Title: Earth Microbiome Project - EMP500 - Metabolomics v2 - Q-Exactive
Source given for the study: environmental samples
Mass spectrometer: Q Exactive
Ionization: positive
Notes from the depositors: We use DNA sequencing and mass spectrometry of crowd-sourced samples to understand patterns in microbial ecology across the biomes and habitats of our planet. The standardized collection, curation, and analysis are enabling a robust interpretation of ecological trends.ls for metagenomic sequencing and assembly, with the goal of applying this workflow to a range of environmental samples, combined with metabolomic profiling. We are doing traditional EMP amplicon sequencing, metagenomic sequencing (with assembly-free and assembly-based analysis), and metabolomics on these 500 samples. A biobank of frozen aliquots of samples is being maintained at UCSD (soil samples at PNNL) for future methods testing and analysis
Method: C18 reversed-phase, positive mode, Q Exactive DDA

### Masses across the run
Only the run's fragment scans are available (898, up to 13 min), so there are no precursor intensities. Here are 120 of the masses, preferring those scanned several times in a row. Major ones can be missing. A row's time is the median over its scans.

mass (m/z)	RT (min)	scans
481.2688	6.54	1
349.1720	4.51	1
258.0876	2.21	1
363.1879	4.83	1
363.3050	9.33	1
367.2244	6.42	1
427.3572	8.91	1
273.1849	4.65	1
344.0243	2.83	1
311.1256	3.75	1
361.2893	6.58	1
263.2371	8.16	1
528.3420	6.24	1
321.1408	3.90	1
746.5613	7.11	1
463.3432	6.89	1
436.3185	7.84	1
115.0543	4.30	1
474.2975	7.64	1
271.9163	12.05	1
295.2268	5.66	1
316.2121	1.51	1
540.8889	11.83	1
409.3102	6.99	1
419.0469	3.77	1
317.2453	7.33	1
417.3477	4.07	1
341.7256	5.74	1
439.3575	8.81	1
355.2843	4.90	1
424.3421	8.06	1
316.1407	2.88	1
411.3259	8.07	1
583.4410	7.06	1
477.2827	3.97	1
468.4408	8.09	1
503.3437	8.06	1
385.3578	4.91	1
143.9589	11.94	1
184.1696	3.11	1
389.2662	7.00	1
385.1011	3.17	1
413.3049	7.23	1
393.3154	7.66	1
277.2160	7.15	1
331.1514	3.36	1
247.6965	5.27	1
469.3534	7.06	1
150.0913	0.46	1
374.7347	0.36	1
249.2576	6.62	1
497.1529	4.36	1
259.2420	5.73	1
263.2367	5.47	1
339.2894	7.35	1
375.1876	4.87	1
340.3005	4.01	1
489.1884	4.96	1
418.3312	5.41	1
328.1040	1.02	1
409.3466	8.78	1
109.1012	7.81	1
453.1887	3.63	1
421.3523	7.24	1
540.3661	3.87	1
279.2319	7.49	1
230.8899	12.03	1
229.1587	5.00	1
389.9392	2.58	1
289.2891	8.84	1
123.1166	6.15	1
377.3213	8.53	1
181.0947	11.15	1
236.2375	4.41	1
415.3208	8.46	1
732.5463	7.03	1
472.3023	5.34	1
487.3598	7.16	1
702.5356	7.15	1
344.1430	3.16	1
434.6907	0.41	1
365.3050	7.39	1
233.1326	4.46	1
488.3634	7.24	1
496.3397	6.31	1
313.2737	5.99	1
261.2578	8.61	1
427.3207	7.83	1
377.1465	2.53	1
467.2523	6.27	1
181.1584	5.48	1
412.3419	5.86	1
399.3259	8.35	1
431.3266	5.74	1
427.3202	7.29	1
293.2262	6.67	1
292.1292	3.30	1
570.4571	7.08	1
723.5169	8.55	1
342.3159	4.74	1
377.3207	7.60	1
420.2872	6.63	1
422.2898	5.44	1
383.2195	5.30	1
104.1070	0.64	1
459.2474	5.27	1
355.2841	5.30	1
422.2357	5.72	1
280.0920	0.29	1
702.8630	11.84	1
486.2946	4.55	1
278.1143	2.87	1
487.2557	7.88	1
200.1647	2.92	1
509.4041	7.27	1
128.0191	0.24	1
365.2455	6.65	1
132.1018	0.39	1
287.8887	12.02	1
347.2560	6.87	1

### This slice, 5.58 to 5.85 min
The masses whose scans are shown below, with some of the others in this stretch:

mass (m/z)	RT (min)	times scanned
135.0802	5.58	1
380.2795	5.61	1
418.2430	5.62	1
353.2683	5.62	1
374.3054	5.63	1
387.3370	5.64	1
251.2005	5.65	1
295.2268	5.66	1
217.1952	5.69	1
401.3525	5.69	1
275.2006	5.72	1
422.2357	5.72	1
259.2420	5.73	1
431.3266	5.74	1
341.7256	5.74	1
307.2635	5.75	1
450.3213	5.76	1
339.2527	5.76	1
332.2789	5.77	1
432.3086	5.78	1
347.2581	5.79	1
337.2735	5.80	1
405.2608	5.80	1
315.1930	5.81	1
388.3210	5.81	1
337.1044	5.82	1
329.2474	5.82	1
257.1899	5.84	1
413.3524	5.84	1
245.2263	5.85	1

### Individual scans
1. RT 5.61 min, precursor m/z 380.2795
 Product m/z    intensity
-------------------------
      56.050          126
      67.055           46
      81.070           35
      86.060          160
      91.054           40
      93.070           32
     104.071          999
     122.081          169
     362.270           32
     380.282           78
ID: Ion formula C22H38NO4+; adduct and structure open.
Candidates for C22H37NO4 [M+H]+, with the chance of each:
  CCC=CCC=CCC=CCC=CCCCCC(=O)ON(CCO)CCO (in silico): 0.05
  not listed: 0.95
Peak assignments:
  56.050: C3H6N+
  67.055: C5H7+
  86.060: C4H8NO+
  104.071: C4H10NO2+
  122.081: C4H12NO3+
  380.282: precursor

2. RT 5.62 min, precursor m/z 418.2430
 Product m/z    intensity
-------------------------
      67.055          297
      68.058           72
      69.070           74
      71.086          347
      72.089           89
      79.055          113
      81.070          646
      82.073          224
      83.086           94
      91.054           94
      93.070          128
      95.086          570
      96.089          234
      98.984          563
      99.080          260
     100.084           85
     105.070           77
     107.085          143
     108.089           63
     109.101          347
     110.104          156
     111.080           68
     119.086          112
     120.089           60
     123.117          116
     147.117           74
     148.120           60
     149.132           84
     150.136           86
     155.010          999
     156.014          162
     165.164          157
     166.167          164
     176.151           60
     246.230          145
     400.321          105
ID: Low-mass fragments fit 165.164 C12H21+, 149.132 C11H17+, 147.117 C11H15+, 123.117 C9H15+, 119.086 C9H11+, 111.080 C7H11O+, 109.101 C8H13+, 107.085 C8H11+, 105.070 C8H9+, 99.080 C6H11O+, 95.086 C7H11+, 93.070 C7H9+, 91.054 C7H7+, 83.086 C6H11+, 81.070 C6H9+, 79.055 C6H7+, 71.086 C5H11+, 69.070 C5H9+, 67.055 C5H7+. No confident formula. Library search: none.

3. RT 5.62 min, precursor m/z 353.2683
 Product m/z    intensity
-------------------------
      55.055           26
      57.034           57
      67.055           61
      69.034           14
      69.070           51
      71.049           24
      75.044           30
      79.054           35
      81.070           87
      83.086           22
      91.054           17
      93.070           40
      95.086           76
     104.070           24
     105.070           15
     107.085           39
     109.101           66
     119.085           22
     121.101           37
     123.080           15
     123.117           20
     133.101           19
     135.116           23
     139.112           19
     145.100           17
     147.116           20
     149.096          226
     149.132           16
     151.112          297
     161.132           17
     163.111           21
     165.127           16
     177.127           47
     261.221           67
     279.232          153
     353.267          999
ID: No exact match. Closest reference: FA 18:1;O2 ([M+H-H2O]+ 297.2424), shifted by +56.0262 (+C3H4O). That gives C21H37O4+. The formula is firmer than the structure.
Peak assignments:
  55.055: C4H7+
  57.034: C3H5O+
  67.055: C5H7+
  69.034: C4H5O+
  69.070: C5H9+
  71.049: C4H7O+
  79.054: C6H7+
  81.070: C6H9+
  83.086: C6H11+
  91.054: C7H7+
  93.070: C7H9+
  95.086: C7H11+
  105.070: C8H9+
  107.085: C8H11+
  109.101: C8H13+
  119.085: C9H11+
  123.080: C8H11O+
  123.117: C9H15+
  133.101: C10H13+
  135.116: C10H15+
  139.112: C9H15O+
  145.100: C11H13+
  147.116: C11H15+
  149.096: C10H13O+
  149.132: C11H17+
  151.112: C10H15O+
  161.132: C12H17+ (loss of C9H20O4)
  163.111: C11H15O+ (loss of C10H22O3)
  165.127: C11H17O+ (loss of C10H20O3)
  177.127: C12H17O+ (loss of C9H20O3)
  261.221: C18H29O+ (loss of C3H8O3)
  279.232: C18H31O2+ (loss of C3H6O2)
  353.267: precursor

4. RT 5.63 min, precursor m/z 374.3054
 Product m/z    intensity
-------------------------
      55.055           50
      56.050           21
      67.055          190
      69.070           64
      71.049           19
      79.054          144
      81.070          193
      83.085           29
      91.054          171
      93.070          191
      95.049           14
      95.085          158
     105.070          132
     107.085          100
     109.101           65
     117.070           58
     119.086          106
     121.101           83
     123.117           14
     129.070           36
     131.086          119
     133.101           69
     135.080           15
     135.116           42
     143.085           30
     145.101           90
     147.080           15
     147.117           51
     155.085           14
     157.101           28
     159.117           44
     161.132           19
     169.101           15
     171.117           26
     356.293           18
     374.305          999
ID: Ion formula C24H40NO2+; adduct and structure open.
Peak assignments:
  55.055: C4H7+
  56.050: C3H6N+
  67.055: C5H7+
  69.070: C5H9+
  71.049: C4H7O+
  79.054: C6H7+
  81.070: C6H9+
  83.085: C6H11+
  91.054: C7H7+
  93.070: C7H9+
  95.049: C6H7O+
  95.085: C7H11+
  105.070: C8H9+
  107.085: C8H11+
  109.101: C8H13+
  117.070: C9H9+
  119.086: C9H11+
  123.117: C9H15+
  129.070: C10H9+
  131.086: C10H11+
  133.101: C10H13+
  135.080: C9H11O+
  135.116: C10H15+
  143.085: C11H11+
  145.101: C11H13+
  147.080: C10H11O+
  147.117: C11H15+
  155.085: C12H11+
  157.101: C12H13+
  159.117: C12H15+
  161.132: C12H17+
  169.101: C13H13+
  171.117: C13H15+
  374.305: precursor

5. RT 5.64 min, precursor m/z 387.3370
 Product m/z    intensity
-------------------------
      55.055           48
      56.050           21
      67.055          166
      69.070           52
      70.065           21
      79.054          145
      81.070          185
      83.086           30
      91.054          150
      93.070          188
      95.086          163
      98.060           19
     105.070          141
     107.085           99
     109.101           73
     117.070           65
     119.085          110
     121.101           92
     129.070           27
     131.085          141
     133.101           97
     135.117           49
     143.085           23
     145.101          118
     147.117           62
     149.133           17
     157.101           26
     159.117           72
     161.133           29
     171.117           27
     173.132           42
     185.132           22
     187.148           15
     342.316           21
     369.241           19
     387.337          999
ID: Tentative composition C25H43N2O+. Another ion of the same compound would help confirm this.
Peak assignments:
  55.055: C4H7+
  56.050: C3H6N+
  67.055: C5H7+
  69.070: C5H9+
  70.065: C4H8N+
  79.054: C6H7+
  81.070: C6H9+
  83.086: C6H11+
  91.054: C7H7+
  93.070: C7H9+
  95.086: C7H11+
  98.060: C5H8NO+
  105.070: C8H9+
  107.085: C8H11+
  109.101: C8H13+
  117.070: C9H9+
  119.085: C9H11+
  129.070: C10H9+
  131.085: C10H11+
  133.101: C10H13+
  135.117: C10H15+
  143.085: C11H11+
  145.101: C11H13+
  147.117: C11H15+
  149.133: C11H17+
  157.101: C12H13+
  159.117: C12H15+
  161.133: C12H17+
  171.117: C13H15+
  173.132: C13H17+
  185.132: C14H17+
  187.148: C14H19+
  342.316: C24H40N+ (loss of CH3NO)
  387.337: precursor

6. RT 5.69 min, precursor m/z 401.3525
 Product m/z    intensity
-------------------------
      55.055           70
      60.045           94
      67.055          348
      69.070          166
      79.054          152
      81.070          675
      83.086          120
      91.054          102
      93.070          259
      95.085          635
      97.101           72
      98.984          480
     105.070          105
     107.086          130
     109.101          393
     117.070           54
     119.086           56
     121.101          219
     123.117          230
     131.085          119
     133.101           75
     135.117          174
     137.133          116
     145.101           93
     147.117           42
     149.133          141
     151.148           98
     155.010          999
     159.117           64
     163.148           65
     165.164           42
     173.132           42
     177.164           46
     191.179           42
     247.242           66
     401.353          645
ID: Ion formula C26H45N2O+; adduct and structure open.
Peak assignments:
  55.055: C4H7+
  60.045: C2H6NO+
  67.055: C5H7+
  69.070: C5H9+
  79.054: C6H7+
  81.070: C6H9+
  83.086: C6H11+
  91.054: C7H7+
  93.070: C7H9+
  95.085: C7H11+
  97.101: C7H13+
  105.070: C8H9+
  107.086: C8H11+
  109.101: C8H13+
  117.070: C9H9+
  119.086: C9H11+
  123.117: C9H15+
  131.085: C10H11+
  133.101: C10H13+
  135.117: C10H15+
  137.133: C10H17+
  145.101: C11H13+
  147.117: C11H15+
  149.133: C11H17+
  151.148: C11H19+
  159.117: C12H15+
  163.148: C12H19+
  165.164: C12H21+
  173.132: C13H17+
  177.164: C13H21+
  191.179: C14H23+
  247.242: C18H31+ (loss of C8H14N2O)
  401.353: precursor

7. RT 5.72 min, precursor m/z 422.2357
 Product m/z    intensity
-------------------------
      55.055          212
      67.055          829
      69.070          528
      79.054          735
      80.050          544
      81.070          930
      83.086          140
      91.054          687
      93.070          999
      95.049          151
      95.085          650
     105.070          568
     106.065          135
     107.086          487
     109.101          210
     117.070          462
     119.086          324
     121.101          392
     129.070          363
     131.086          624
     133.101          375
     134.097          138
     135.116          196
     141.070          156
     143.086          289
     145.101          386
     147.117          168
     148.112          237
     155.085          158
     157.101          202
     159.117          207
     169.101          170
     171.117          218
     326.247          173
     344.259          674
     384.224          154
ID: Tentative composition C23H36NO4S+.
Candidates for C23H37NO5S [M+H-H2O]+, with the chance of each:
  LTE4, CCCCCC=CCC=CC=CC=CC(SCC(N)C(=O)O)C(O)CCCC(=O)O: 0.28
  not listed: 0.72
Peak assignments:
  55.055: C4H7+
  67.055: C5H7+
  69.070: C5H9+
  79.054: C6H7+
  80.050: C5H6N+
  81.070: C6H9+
  83.086: C6H11+
  91.054: C7H7+
  93.070: C7H9+
  95.049: C6H7O+
  95.085: C7H11+
  105.070: C8H9+
  106.065: C7H8N+
  107.086: C8H11+
  109.101: C8H13+
  117.070: C9H9+
  119.086: C9H11+
  129.070: C10H9+
  131.086: C10H11+
  133.101: C10H13+
  134.097: C9H12N+
  135.116: C10H15+
  141.070: C11H9+
  143.086: C11H11+
  145.101: C11H13+
  147.117: C11H15+
  148.112: C10H14N+
  155.085: C12H11+
  157.101: C12H13+
  159.117: C12H15+
  169.101: C13H13+
  171.117: C13H15+
  326.247: C22H32NO+ (loss of CH4O3S)
  344.259: C22H34NO2+ (loss of CH2O2S)

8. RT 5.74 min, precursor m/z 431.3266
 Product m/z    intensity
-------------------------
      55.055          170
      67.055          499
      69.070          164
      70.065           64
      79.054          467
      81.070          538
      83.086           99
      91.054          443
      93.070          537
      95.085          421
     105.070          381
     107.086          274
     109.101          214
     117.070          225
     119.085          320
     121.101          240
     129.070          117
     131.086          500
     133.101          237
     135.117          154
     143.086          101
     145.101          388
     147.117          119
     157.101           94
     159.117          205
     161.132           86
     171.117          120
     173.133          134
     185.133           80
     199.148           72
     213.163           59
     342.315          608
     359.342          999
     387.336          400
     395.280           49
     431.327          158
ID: Tentative composition C26H43N2O3+.
Peak assignments:
  55.055: C4H7+
  67.055: C5H7+
  69.070: C5H9+
  70.065: C4H8N+
  79.054: C6H7+
  81.070: C6H9+
  83.086: C6H11+
  91.054: C7H7+
  93.070: C7H9+
  95.085: C7H11+
  105.070: C8H9+
  107.086: C8H11+
  109.101: C8H13+
  117.070: C9H9+
  119.085: C9H11+
  129.070: C10H9+
  131.086: C10H11+
  133.101: C10H13+
  135.117: C10H15+
  143.086: C11H11+
  145.101: C11H13+
  147.117: C11H15+
  157.101: C12H13+
  159.117: C12H15+
  161.132: C12H17+
  171.117: C13H15+
  173.133: C13H17+
  185.133: C14H17+
  199.148: C15H19+
  213.163: C16H21+
  342.315: C24H40N+ (loss of C2H3NO3)
  359.342: C24H43N2+ (loss of C2O3)
  387.336: C25H43N2O+ (loss of CO2)
  431.327: precursor

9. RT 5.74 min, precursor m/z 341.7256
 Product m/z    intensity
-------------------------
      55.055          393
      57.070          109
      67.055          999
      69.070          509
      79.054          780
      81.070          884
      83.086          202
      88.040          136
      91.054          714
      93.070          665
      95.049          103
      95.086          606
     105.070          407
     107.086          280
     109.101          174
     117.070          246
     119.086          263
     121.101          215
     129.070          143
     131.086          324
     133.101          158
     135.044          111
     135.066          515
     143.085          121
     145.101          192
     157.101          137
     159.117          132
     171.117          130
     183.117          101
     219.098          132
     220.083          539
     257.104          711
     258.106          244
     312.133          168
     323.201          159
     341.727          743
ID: Low-mass fragments fit 135.066 C6H7N4+, 133.101 C10H13+, 131.086 C10H11+, 129.070 C10H9+, 119.086 C9H11+, 117.070 C9H9+, 109.101 C8H13+, 107.086 C8H11+, 105.070 C8H9+, 95.086 C7H11+, 95.049 C6H7O+, 93.070 C7H9+, 91.054 C7H7+, 88.040 C3H6NO2+, 83.086 C6H11+, 81.070 C6H9+, 79.054 C6H7+, 69.070 C5H9+, 67.055 C5H7+, 57.070 C4H9+, 55.055 C4H7+. No confident formula. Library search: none.

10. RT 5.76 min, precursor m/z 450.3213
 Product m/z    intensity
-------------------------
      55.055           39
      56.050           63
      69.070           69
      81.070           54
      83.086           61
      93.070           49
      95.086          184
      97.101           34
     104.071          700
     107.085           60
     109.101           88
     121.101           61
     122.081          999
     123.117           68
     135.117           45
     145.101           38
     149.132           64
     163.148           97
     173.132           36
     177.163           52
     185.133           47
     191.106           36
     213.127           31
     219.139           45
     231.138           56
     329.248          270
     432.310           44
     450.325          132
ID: Ion formula C26H44NO5+; adduct and structure open.
Peak assignments:
  56.050: C3H6N+
  69.070: C5H9+
  81.070: C6H9+
  83.086: C6H11+
  93.070: C7H9+
  95.086: C7H11+
  104.071: C4H10NO2+
  107.085: C8H11+
  109.101: C8H13+
  122.081: C4H12NO3+
  123.117: C9H15+
  135.117: C10H15+
  149.132: C11H17+
  163.148: C12H19+
  177.163: C13H21+
  185.133: C14H17+
  219.139: C14H19O2+
  231.138: C15H19O2+
  329.248: C22H33O2+ (loss of C4H11NO3)
  432.310: C26H42NO4+ (loss of H2O)
  450.325: precursor

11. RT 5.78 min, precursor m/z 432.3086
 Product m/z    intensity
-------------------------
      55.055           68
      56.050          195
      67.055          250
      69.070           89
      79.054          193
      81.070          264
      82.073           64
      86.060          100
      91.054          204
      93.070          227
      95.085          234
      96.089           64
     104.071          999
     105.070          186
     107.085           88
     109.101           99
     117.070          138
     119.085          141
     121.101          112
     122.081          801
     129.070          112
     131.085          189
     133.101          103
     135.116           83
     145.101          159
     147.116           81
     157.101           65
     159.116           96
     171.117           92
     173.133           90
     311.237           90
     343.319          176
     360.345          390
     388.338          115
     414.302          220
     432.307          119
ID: Likely formula C26H41NO4 ([M+H]+, ion C26H42NO4+).
Peak assignments:
  55.055: C4H7+
  56.050: C3H6N+
  67.055: C5H7+
  69.070: C5H9+
  79.054: C6H7+
  81.070: C6H9+
  86.060: C4H8NO+
  91.054: C7H7+
  93.070: C7H9+
  95.085: C7H11+
  104.071: C4H10NO2+
  105.070: C8H9+
  107.085: C8H11+
  109.101: C8H13+
  117.070: C9H9+
  119.085: C9H11+
  122.081: C4H12NO3+
  129.070: C10H9+
  131.085: C10H11+
  133.101: C10H13+
  135.116: C10H15+
  145.101: C11H13+
  147.116: C11H15+
  157.101: C12H13+
  159.116: C12H15+
  171.117: C13H15+
  173.133: C13H17+
  311.237: C22H31O+ (loss of C4H11NO3)
  432.307: precursor

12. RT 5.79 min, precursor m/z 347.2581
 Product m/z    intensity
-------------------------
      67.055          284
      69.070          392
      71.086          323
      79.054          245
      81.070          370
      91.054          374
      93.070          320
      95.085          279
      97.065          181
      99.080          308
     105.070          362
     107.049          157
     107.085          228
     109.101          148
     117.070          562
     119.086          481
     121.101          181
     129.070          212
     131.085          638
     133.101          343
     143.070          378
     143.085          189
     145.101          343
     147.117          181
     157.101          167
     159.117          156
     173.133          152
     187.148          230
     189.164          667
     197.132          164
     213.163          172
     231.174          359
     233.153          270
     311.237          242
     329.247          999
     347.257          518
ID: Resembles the [M+H-H2O]+ spectrum of Carboprostacyclin (CCCCCC(O)C=CC1C(O)CC2CC(=CCCCC(=O)O)CC21, m/z 333.2424); the precursor differs by +CH2. That gives C22H35O3+. The link is tentative.
Peak assignments:
  67.055: C5H7+
  69.070: C5H9+
  79.054: C6H7+
  81.070: C6H9+
  91.054: C7H7+
  93.070: C7H9+
  95.085: C7H11+
  105.070: C8H9+
  107.085: C8H11+
  109.101: C8H13+
  117.070: C9H9+
  119.086: C9H11+
  129.070: C10H9+
  131.085: C10H11+
  133.101: C10H13+
  143.085: C11H11+
  145.101: C11H13+
  147.117: C11H15+
  157.101: C12H13+ (loss of C10H22O3)
  159.117: C12H15+ (loss of C10H20O3)
  173.133: C13H17+ (loss of C9H18O3)
  187.148: C14H19+ (loss of C8H16O3)
  189.164: C14H21+ (loss of C8H14O3)
  213.163: C16H21+ (loss of C6H14O3)
  231.174: C16H23O+ (loss of C6H12O2)
  233.153: C15H21O2+ (loss of C7H14O)
  311.237: C22H31O+ (loss of 2 H2O)
  329.247: C22H33O2+ (loss of H2O)
  347.257: precursor

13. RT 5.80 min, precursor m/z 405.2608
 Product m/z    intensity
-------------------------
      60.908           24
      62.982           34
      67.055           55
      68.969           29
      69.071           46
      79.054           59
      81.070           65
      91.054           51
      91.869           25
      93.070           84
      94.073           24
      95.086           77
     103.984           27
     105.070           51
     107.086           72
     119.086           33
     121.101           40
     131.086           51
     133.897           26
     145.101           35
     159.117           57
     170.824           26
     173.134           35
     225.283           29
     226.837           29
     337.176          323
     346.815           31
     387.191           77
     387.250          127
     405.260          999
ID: Tentative composition C22H38NaO5+.
Peak assignments:
  67.055: C5H7+
  69.071: C5H9+
  79.054: C6H7+
  81.070: C6H9+
  91.054: C7H7+
  93.070: C7H9+
  95.086: C7H11+
  105.070: C8H9+
  107.086: C8H11+
  119.086: C9H11+
  131.086: C10H11+
  145.101: C11H13+
  159.117: C12H15+
  387.250: C22H36NaO4+ (loss of H2O)
  405.260: precursor

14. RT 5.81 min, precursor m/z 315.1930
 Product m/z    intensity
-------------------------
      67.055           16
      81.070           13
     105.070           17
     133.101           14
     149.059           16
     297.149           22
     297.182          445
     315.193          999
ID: Tentative composition C18H28NaO3+.
Candidates for C18H28O3 [M+Na]+, with the chance of each:
  CC(=O)CC1=C(CC(C)(C)O)C(=O)C2(C)CCCC2(C)C1: 0.13
  not listed: 0.87
Peak assignments:
  297.182: C18H26NaO2+ (loss of H2O)
  315.193: precursor

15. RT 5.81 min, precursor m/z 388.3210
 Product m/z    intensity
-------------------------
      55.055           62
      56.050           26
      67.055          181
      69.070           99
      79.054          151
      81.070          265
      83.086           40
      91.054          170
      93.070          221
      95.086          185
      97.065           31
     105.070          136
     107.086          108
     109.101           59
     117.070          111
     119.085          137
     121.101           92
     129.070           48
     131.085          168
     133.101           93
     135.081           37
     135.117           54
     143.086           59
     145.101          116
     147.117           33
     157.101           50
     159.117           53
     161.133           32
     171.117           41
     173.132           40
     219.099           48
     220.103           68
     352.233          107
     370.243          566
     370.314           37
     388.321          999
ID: Ion formula C25H42NO2+; adduct and structure open.
Peak assignments:
  55.055: C4H7+
  56.050: C3H6N+
  67.055: C5H7+
  69.070: C5H9+
  79.054: C6H7+
  81.070: C6H9+
  83.086: C6H11+
  91.054: C7H7+
  93.070: C7H9+
  95.086: C7H11+
  97.065: C6H9O+
  105.070: C8H9+
  107.086: C8H11+
  109.101: C8H13+
  117.070: C9H9+
  119.085: C9H11+
  129.070: C10H9+
  131.085: C10H11+
  133.101: C10H13+
  135.081: C9H11O+
  135.117: C10H15+
  143.086: C11H11+
  145.101: C11H13+
  147.117: C11H15+
  157.101: C12H13+
  159.117: C12H15+
  161.133: C12H17+
  171.117: C13H15+
  173.132: C13H17+
  388.321: precursor

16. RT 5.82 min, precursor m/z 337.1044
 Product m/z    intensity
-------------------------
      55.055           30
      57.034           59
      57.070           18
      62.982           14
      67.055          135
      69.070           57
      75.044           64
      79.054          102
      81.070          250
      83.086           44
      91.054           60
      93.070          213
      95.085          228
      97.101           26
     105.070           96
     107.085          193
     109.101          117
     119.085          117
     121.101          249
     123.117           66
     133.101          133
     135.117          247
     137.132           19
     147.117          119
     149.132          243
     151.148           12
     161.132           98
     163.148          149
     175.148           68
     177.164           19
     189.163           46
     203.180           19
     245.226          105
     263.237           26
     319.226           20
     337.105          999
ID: Likely formula C18H18O5 ([M+Na]+, ion C18H18NaO5+). A better scan would help confirm this.
Peak assignments:
  55.055: C4H7+
  57.034: C3H5O+
  57.070: C4H9+
  67.055: C5H7+
  69.070: C5H9+
  75.044: C3H7O2+
  79.054: C6H7+
  81.070: C6H9+
  83.086: C6H11+
  91.054: C7H7+
  93.070: C7H9+
  95.085: C7H11+
  97.101: C7H13+
  105.070: C8H9+
  107.085: C8H11+
  109.101: C8H13+
  119.085: C9H11+
  133.101: C10H13+
  135.117: C10H15+
  147.117: C11H15+ (loss of C7H3NaO5)
  337.105: precursor

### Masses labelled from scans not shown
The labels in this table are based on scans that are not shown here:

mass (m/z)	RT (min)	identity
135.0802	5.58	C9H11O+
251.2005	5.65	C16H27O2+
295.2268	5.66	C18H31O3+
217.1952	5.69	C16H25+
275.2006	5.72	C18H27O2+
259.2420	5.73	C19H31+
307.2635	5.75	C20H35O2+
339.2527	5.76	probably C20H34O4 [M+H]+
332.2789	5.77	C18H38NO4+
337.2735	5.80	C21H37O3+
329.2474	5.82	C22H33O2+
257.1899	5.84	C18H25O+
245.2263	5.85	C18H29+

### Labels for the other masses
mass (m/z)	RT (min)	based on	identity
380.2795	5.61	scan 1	C22H38NO4+
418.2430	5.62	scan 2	not assigned
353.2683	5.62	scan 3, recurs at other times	C21H37O4+ (perhaps background, or a peak's tail)
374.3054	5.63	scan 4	C24H40NO2+
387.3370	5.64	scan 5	tentatively C25H43N2O+
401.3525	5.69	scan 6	C26H45N2O+
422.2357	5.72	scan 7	tentatively C23H36NO4S+
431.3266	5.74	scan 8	tentatively C26H43N2O3+
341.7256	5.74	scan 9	not assigned
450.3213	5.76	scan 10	C26H44NO5+
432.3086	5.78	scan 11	probably C26H41NO4 [M+H]+
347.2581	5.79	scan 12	C22H35O3+
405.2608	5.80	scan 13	tentatively C22H38NaO5+
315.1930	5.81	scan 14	tentatively C18H28NaO3+
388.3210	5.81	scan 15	C25H42NO2+
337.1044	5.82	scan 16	probably C18H18O5 [M+Na]+
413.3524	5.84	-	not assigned